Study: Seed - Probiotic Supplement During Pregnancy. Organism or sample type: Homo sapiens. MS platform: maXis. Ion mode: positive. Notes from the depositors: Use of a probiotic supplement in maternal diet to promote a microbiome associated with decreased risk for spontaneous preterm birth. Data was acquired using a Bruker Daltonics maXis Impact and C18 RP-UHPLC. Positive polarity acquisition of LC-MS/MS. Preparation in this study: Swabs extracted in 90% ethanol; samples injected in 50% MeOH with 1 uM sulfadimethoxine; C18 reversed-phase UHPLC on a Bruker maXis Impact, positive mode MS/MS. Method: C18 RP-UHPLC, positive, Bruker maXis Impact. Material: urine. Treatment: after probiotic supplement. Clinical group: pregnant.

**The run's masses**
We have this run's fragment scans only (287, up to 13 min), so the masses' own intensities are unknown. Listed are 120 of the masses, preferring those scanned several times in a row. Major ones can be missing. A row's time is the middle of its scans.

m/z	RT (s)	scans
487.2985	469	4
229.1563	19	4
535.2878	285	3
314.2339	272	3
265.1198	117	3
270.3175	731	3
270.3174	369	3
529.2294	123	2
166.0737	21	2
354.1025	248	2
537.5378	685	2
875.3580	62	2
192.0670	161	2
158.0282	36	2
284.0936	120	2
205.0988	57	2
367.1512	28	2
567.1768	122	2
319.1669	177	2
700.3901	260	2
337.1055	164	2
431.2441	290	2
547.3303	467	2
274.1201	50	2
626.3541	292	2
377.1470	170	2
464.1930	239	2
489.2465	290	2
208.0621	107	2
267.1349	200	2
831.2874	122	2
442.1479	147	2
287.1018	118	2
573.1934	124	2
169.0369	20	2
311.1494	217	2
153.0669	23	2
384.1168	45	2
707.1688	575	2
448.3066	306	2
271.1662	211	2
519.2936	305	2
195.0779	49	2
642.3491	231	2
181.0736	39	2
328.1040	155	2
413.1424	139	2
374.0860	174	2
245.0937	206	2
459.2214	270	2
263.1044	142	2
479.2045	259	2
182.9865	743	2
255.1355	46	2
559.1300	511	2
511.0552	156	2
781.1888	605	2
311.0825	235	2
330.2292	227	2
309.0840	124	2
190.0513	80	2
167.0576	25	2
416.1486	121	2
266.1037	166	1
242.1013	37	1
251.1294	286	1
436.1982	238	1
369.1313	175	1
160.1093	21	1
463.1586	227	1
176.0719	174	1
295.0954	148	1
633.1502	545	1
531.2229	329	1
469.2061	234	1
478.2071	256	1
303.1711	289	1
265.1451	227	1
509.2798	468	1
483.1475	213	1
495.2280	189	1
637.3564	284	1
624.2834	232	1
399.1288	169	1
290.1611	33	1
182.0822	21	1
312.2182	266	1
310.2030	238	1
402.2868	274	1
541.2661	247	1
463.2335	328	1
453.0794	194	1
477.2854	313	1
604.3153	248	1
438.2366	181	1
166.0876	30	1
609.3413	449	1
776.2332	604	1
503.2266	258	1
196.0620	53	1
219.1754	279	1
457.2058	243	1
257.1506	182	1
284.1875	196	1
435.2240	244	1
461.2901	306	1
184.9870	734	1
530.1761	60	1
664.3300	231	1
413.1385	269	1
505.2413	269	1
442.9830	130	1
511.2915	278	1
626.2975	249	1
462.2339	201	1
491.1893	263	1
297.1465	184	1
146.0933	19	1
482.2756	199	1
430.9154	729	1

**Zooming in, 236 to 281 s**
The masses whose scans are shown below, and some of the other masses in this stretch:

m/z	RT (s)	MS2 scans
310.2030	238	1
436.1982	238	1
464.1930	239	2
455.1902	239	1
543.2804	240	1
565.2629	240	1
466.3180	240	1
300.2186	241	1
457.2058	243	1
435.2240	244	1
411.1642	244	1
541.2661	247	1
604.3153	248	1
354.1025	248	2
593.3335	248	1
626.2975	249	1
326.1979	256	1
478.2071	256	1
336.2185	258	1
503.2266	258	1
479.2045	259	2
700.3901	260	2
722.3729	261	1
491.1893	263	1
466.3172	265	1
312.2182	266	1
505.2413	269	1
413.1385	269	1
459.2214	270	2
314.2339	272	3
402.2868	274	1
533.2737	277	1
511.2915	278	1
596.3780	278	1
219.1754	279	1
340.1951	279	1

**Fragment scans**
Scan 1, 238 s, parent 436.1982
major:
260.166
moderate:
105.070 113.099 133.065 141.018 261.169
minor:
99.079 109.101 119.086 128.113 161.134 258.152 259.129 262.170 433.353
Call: Ion formula probably C22H30NO8+. (p = 0.77).
Peak formulas, by exact mass: 105.070 = C8H9+; 109.101 = C8H13+; 119.086 = C9H11+; 133.065 = C9H9O+; 161.134 = C12H17+; 260.166 = C16H22NO2+

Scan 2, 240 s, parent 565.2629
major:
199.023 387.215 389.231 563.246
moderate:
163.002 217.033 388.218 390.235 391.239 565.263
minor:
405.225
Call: Likely formula C27H42O11 ([M+Na]+, ion C27H42NaO11+). (p = 0.73).
Possible structures for C27H42O11 [M+Na]+ (probability): Cortolone-3-glucuronide, CC12CC(OC3OC(C(=O)O)C(O)C(O)C3O)CCC1CCC1C2C(=O)CC2(C)C1CCC2(O)C(O)CO (46%); CC12CCC(O)CC1CCC1C2C(O)CC2(C)C1CCC2(O)C(=O)COC1OC(C(=O)O)C(O)C(O)C1O (6%); CC12CCC(OC3OC(C(=O)O)C(O)C(O)C3O)CC1CCC1C2C(O)CC2(C)C1CCC2(O)C(=O)CO (4%); other (44%)
Peak formulas, by exact mass: 163.002 = C6H4NaO4+; 199.023 = C6H8NaO6+; 217.033 = C6H10NaO7+; 387.215 = C21H32NaO5+; 389.231 = C21H34NaO5+; 405.225 = C21H34NaO6+; 565.263 = C27H42NaO11+ (precursor)

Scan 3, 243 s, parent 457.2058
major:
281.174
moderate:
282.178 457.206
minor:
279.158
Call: Likely formula C20H34O10 ([M+Na]+, ion C20H34NaO10+). Another ion of the same compound would help confirm this. (p = 0.85).
Peak formulas, by exact mass: 281.174 = C14H26NaO4+; 457.206 = C20H34NaO10+ (precursor)

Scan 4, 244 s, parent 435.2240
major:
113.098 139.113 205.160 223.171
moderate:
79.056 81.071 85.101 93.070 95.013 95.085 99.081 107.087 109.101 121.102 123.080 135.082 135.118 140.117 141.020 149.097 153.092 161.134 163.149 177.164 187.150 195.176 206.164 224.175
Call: Elutes with scan 3, and together they fit one molecule, C20H34O10, as [M+Na]+ there and [M+H]+ here. So this ion is probably C20H35O10+.
Peak formulas, by exact mass: 79.056 = C6H7+; 81.071 = C6H9+; 85.101 = C6H13+; 93.070 = C7H9+; 95.013 = C5H3O2+; 95.085 = C7H11+; 99.081 = C6H11O+; 109.101 = C8H13+; 113.098 = C7H13O+; 121.102 = C9H13+; 123.080 = C8H11O+; 135.082 = C9H11O+; 135.118 = C10H15+; 139.113 = C9H15O+; 141.020 = C6H5O4+; 149.097 = C10H13O+; 153.092 = C9H13O2+; 161.134 = C12H17+; 163.149 = C12H19+; 177.164 = C13H21+; 187.150 = C14H19+; 195.176 = C13H23O+; 205.160 = C14H21O+; 223.171 = C14H23O2+

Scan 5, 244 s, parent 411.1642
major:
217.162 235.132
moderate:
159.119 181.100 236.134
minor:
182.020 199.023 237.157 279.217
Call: Likely formula C18H28O9 ([M+Na]+, ion C18H28NaO9+). (p = 0.90).
Peak formulas, by exact mass: 159.119 = C12H15+; 199.023 = C6H8NaO6+; 217.162 = C15H21O+; 235.132 = C12H20NaO3+

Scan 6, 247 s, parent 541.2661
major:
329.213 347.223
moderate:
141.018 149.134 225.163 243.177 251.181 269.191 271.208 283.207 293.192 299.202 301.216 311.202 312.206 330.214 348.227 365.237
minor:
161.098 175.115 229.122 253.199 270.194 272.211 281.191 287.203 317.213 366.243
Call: [M+H]+ of C27H40O11; a weak lead is CC12CCC(OC3OC(C(=O)O)C(O)C(O)C3O)CC1CCC1C2C(=O)CC2(C)C1CCC2(O)C(=O)CO or something close to it. (p = 0.51). Class: Steroids and steroid derivatives.
Possible structures for C27H40O11 [M+H]+ (probability): CC12CCC(OC3OC(C(=O)O)C(O)C(O)C3O)CC1CCC1C2C(=O)CC2(C)C1CCC2(O)C(=O)CO (33%); CC12CCC(O)CC1CCC1C2C(=O)CC2(C)C1CCC2(O)C(=O)COC1OC(C(=O)O)C(O)C(O)C1O (23%); other (44%)
Peak formulas, by exact mass: 141.018 = C6H5O4+; 149.134 = C11H17+; 225.163 = C17H21+; 243.177 = C17H23O+; 251.181 = C19H23+; 269.191 = C19H25O+; 271.208 = C19H27O+; 281.191 = C20H25O+; 283.207 = C20H27O+; 293.192 = C21H25O+; 299.202 = C20H27O2+; 301.216 = C20H29O2+; 311.202 = C21H27O2+; 317.213 = C20H29O3+; 329.213 = C21H29O3+; 347.223 = C21H31O4+; 365.237 = C21H33O5+

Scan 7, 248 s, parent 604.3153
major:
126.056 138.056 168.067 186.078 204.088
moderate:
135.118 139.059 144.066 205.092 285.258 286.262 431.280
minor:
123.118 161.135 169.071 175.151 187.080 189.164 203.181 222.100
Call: Fragments with one fitting formula: 144.066 C6H10NO3+, 135.118 C10H15+.

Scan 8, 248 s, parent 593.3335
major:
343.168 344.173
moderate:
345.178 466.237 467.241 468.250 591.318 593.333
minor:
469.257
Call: Likely formula C33H44N4O6 ([M+H]+, ion C33H45N4O6+). (p = 0.87). Class: Tetrapyrroles and derivatives.
Possible structures for C33H44N4O6 [M+H]+ (probability): CCC1=C(C)C(=O)NC1CC1=NC(=Cc2[nH]c(CC3NC(=O)C(CC)C3C)c(C)c2CCC(=O)O)C(CCC(=O)O)=C1C (in silico) (12%); CCC=C(C)C(Cc1[nH]c(C=C2N=C(CC3NC(=O)C(C)=C3CC)C(C)=C2CCC(=O)O)c(CCC(=O)O)c1C)NC=O (4%); other (84%)
Peak formulas, by exact mass: 343.168 = C19H23N2O4+; 466.237 = C26H32N3O5+; 468.250 = C26H34N3O5+; 593.333 = C33H45N4O6+ (precursor)

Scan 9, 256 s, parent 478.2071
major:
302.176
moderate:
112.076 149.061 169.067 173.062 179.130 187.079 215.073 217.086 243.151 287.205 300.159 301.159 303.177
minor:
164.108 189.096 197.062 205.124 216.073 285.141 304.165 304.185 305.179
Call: Ion formula probably C24H32NO9+. This scan alone may not settle the call. (p = 0.52).
Peak formulas, by exact mass: 112.076 = C6H10NO+; 149.061 = C9H9O2+; 173.062 = C11H9O2+; 179.130 = C8H19O4+; 215.073 = C13H11O3+; 216.073 = C5H14NO8+; 217.086 = C13H13O3+; 300.159 = C18H22NO3+; 301.159 = C22H21O+; 302.176 = C18H24NO3+

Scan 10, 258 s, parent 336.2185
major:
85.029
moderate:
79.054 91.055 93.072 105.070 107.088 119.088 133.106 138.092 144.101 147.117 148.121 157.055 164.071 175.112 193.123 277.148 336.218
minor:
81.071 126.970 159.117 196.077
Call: Tentatively the lipid CAR 12:4 (C19H29NO4, [M+H]+). (p = 0.63).
Peak formulas, by exact mass: 79.054 = C6H7+; 81.071 = C6H9+; 85.029 = C4H5O2+; 91.055 = C7H7+; 105.070 = C8H9+; 138.092 = C8H12NO+; 147.117 = C11H15+; 159.117 = C12H15+; 164.071 = C9H10NO2+; 175.112 = C12H15O+; 193.123 = C12H17O2+; 336.218 = C19H30NO4+ (precursor)

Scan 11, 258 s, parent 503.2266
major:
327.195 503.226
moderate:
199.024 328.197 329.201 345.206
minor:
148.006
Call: Likely formula C25H36O9 ([M+Na]+, ion C25H36NaO9+). (p = 0.91).
Possible structures for C25H36O9 [M+Na]+ (probability): 11-Oxo-androsterone glucuronide, CC12CC(=O)C3C(CCC4CC(OC5OC(C(=O)O)C(O)C(O)C5O)CCC43C)C1CCC2=O (22%); other (78%)
Peak formulas, by exact mass: 327.195 = C19H28NaO3+; 503.226 = C25H36NaO9+ (precursor)

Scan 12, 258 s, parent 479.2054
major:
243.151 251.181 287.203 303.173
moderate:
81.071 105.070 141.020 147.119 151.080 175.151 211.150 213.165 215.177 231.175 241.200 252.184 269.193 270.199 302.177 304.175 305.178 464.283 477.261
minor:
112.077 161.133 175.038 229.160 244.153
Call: Precursor loses C6H8O6 to 303.173. Fragments with one fitting formula: 105.070 C8H9+, 81.071 C6H9+.

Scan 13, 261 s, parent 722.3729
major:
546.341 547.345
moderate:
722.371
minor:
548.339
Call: Likely formula C35H57NO13 ([M+Na]+, ion C35H57NNaO13+). Another ion of the same compound would help confirm this. (p = 0.85).
Peak formulas, by exact mass: 546.341 = C29H49NNaO7+; 722.371 = C35H57NNaO13+ (precursor)

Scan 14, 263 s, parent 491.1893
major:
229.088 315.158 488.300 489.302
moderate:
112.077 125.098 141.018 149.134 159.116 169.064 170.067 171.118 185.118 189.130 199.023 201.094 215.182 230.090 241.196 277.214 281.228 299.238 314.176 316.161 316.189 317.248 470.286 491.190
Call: Ion formula probably C23H32NaO10+. Another ion of the same compound would help confirm this. (p = 0.51).
Peak formulas, by exact mass: 125.098 = C8H13O+; 141.018 = C4H6NaO4+; 149.134 = C11H17+; 169.064 = C10H10NaO+; 171.118 = C13H15+; 185.118 = C10H17O3+; 199.023 = C6H8NaO6+; 215.182 = C16H23+; 229.088 = C14H13O3+; 241.196 = C18H25+; 314.176 = C16H26O6+•; 315.158 = C17H24NaO4+; 491.190 = C23H32NaO10+ (precursor)

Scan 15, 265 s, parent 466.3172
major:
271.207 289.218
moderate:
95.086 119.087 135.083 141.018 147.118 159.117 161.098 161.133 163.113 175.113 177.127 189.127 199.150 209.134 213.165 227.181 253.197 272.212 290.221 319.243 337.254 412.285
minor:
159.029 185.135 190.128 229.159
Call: Ion formula probably C26H44NO6+. (p = 0.76).
Peak formulas, by exact mass: 95.086 = C7H11+; 119.087 = C9H11+; 141.018 = C6H5O4+; 147.118 = C11H15+; 159.029 = C6H7O5+; 159.117 = C12H15+; 161.133 = C12H17+; 163.113 = C11H15O+; 175.113 = C12H15O+; 185.135 = C14H17+; 189.127 = C13H17O+; 199.150 = C15H19+; 209.134 = C16H17+; 213.165 = C16H21+; 227.181 = C17H23+; 229.159 = C16H21O+; 253.197 = C19H25+; 271.207 = C19H27O+; 289.218 = C19H29O2+; 319.243 = C24H31+; 337.254 = C24H33O+; 412.285 = C26H38NO3+

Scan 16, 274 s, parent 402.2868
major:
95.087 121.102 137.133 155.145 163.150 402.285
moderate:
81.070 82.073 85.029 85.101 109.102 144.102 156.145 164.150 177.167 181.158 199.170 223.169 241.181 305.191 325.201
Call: Likely formula C21H39NO6 ([M+H]+, ion C21H40NO6+). (p = 0.88).
Peak formulas, by exact mass: 81.070 = C6H9+; 85.029 = C4H5O2+; 85.101 = C6H13+; 95.087 = C7H11+; 109.102 = C8H13+; 121.102 = C9H13+; 137.133 = C10H17+; 144.102 = C7H14NO2+; 155.145 = C10H19O+; 163.150 = C12H19+; 181.158 = C12H21O+; 199.170 = C12H23O2+; 241.181 = C14H25O3+; 325.201 = C18H29O5+; 402.285 = C21H40NO6+ (precursor)

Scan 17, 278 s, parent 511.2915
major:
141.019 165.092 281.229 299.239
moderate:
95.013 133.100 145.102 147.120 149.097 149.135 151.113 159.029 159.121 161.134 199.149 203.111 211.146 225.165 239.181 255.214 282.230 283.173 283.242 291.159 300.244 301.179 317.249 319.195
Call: Ion formula probably C27H43O9+. (p = 0.50).
Peak formulas, by exact mass: 95.013 = C5H3O2+; 141.019 = C6H5O4+; 145.102 = C11H13+; 149.097 = C10H13O+; 151.113 = C10H15O+; 159.029 = C6H7O5+; 161.134 = C12H17+; 165.092 = C10H13O2+; 199.149 = C15H19+; 225.165 = C17H21+; 239.181 = C18H23+; 281.229 = C21H29+; 283.242 = C21H31+; 291.159 = C17H23O4+; 299.239 = C21H31O+; 317.249 = C21H33O2+

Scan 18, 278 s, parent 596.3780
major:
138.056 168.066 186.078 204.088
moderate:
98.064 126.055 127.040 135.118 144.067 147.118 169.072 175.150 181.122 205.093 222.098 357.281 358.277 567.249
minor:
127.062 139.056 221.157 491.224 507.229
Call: [M+H]+ of C32H53NO9; a weak lead is CC(=O)NC1C(OC2CC3C4CCC(C(C)CCC(=O)O)C4(C)CCC3C3(C)CCC(O)CC23)OC(CO)C(O)C1O or something close to it. (p = 0.52). Class: Steroids and steroid derivatives.
Possible structures for C32H53NO9 [M+H]+ (probability): CC(=O)NC1C(OC2CC3C4CCC(C(C)CCC(=O)O)C4(C)CCC3C3(C)CCC(O)CC23)OC(CO)C(O)C1O (11%); CC(=O)NC1C(OC2CCC3(C)C(C2)CC(O)C2C3CCC3(C)C(C(C)CCC(=O)O)CCC23)OC(CO)C(O)C1O (8%); CC(=O)NC1C(OC2CC3CC(O)CCC3(C)C3CCC4(C)C(C(C)CCC(=O)O)CCC4C23)OC(CO)C(O)C1O (5%); CC(=O)NC1C(OC2CCC3(C)C(CCC4C3CC(O)C3(C)C(C(C)CCC(=O)O)CCC43)C2)OC(CO)C(O)C1O (5%); CC(=O)NC1C(OC2CCC3(C)C(C2)C(O)CC2C4CCC(C(C)CCC(=O)O)C4(C)CCC23)OC(CO)C(O)C1O (4%); other (67%)
Peak formulas, by exact mass: 126.055 = C6H8NO2+; 127.040 = C6H7O3+; 135.118 = C10H15+; 138.056 = C7H8NO2+; 144.067 = C6H10NO3+; 147.118 = C11H15+; 168.066 = C8H10NO3+; 175.150 = C13H19+; 186.078 = C8H12NO4+; 204.088 = C8H14NO5+; 222.098 = C8H16NO6+; 357.281 = C24H37O2+; 358.277 = C23H36NO2+

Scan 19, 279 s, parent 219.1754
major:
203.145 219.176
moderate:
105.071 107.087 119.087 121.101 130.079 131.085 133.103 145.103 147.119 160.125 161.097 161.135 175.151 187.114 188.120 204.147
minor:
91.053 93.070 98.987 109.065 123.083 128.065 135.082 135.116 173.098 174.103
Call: The ion is C15H23O+. (p = 1.00).
Peak formulas, by exact mass: 93.070 = C7H9+; 105.071 = C8H9+; 107.087 = C8H11+; 119.087 = C9H11+; 133.103 = C10H13+; 135.082 = C9H11O+; 161.097 = C11H13O+; 161.135 = C12H17+; 203.145 = C14H19O+; 219.176 = C15H23O+ (precursor)

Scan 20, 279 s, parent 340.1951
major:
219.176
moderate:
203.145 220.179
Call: The ion is C18H30NO3S+. (p = 0.98).
Peak formulas, by exact mass: 203.145 = C14H19O+; 219.176 = C15H23O+

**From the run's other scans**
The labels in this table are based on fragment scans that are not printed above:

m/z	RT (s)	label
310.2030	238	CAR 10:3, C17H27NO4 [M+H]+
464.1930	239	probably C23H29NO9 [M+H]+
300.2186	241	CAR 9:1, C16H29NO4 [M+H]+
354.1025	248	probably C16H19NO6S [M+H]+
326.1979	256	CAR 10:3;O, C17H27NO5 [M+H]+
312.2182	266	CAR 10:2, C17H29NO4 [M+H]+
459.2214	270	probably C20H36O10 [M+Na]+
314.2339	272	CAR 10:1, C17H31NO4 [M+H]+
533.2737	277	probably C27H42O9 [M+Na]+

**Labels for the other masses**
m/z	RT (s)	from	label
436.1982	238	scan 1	tentatively C22H30NO8+
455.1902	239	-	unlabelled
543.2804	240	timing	probably [M+H]+ of the molecule that gives 565.2629 (C27H42O11)
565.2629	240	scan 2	probably C27H42O11 [M+Na]+
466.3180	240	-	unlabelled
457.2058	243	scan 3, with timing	probably [M+Na]+ of the molecule that gives 435.2240 (C20H34O10)
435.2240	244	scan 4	probably C20H34O10 [M+H]+
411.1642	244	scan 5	probably C18H28O9 [M+Na]+
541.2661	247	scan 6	tentatively CC12CCC(OC3OC(C(=O)O)C(O)C(O)C3O)CC1CCC1C2C(=O)CC2(C)C1CCC2(O)C(=O)CO or an isomer, C27H40O11 [M+H]+
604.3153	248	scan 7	unlabelled
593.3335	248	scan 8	probably C33H44N4O6 [M+H]+
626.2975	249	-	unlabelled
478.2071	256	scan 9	tentatively C24H32NO9+
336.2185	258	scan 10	tentatively CAR 12:4, C19H29NO4 [M+H]+
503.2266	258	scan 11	probably C25H36O9 [M+Na]+
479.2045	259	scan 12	unlabelled
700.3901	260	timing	probably [M+H]+ of the molecule that gives 722.3729 (C35H57NO13)
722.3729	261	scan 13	probably C35H57NO13 [M+Na]+
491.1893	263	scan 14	tentatively C23H32NaO10+
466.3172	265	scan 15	tentatively C26H44NO6+
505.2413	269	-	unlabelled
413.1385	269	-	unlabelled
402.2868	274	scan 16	probably C21H39NO6 [M+H]+
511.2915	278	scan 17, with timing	probably [M+H]+ of the molecule that gives 533.2737 (C27H42O9)
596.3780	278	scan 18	tentatively CC(=O)NC1C(OC2CC3C4CCC(C(C)CCC(=O)O)C4(C)CCC3C3(C)CCC(O)CC23)OC(CO)C(O)C1O or an isomer, C32H53NO9 [M+H]+
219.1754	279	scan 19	C15H23O+
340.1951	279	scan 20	C18H30NO3S+

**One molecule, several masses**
- At 240 s, 2 masses probably come from one molecule, C27H42O11: 565.2629 [M+Na]+ and 543.2804 [M+H]+.
- At 244 s, 2 masses probably come from one molecule, C20H34O10: 435.2240 [M+H]+ and 457.2058 [M+Na]+.
- At 261 s, 2 masses probably come from one molecule, C35H57NO13: 722.3729 [M+Na]+ and 700.3901 [M+H]+.
- At 277 s, 2 masses probably come from one molecule, C27H42O9: 533.2737 [M+Na]+ and 511.2915 [M+H]+.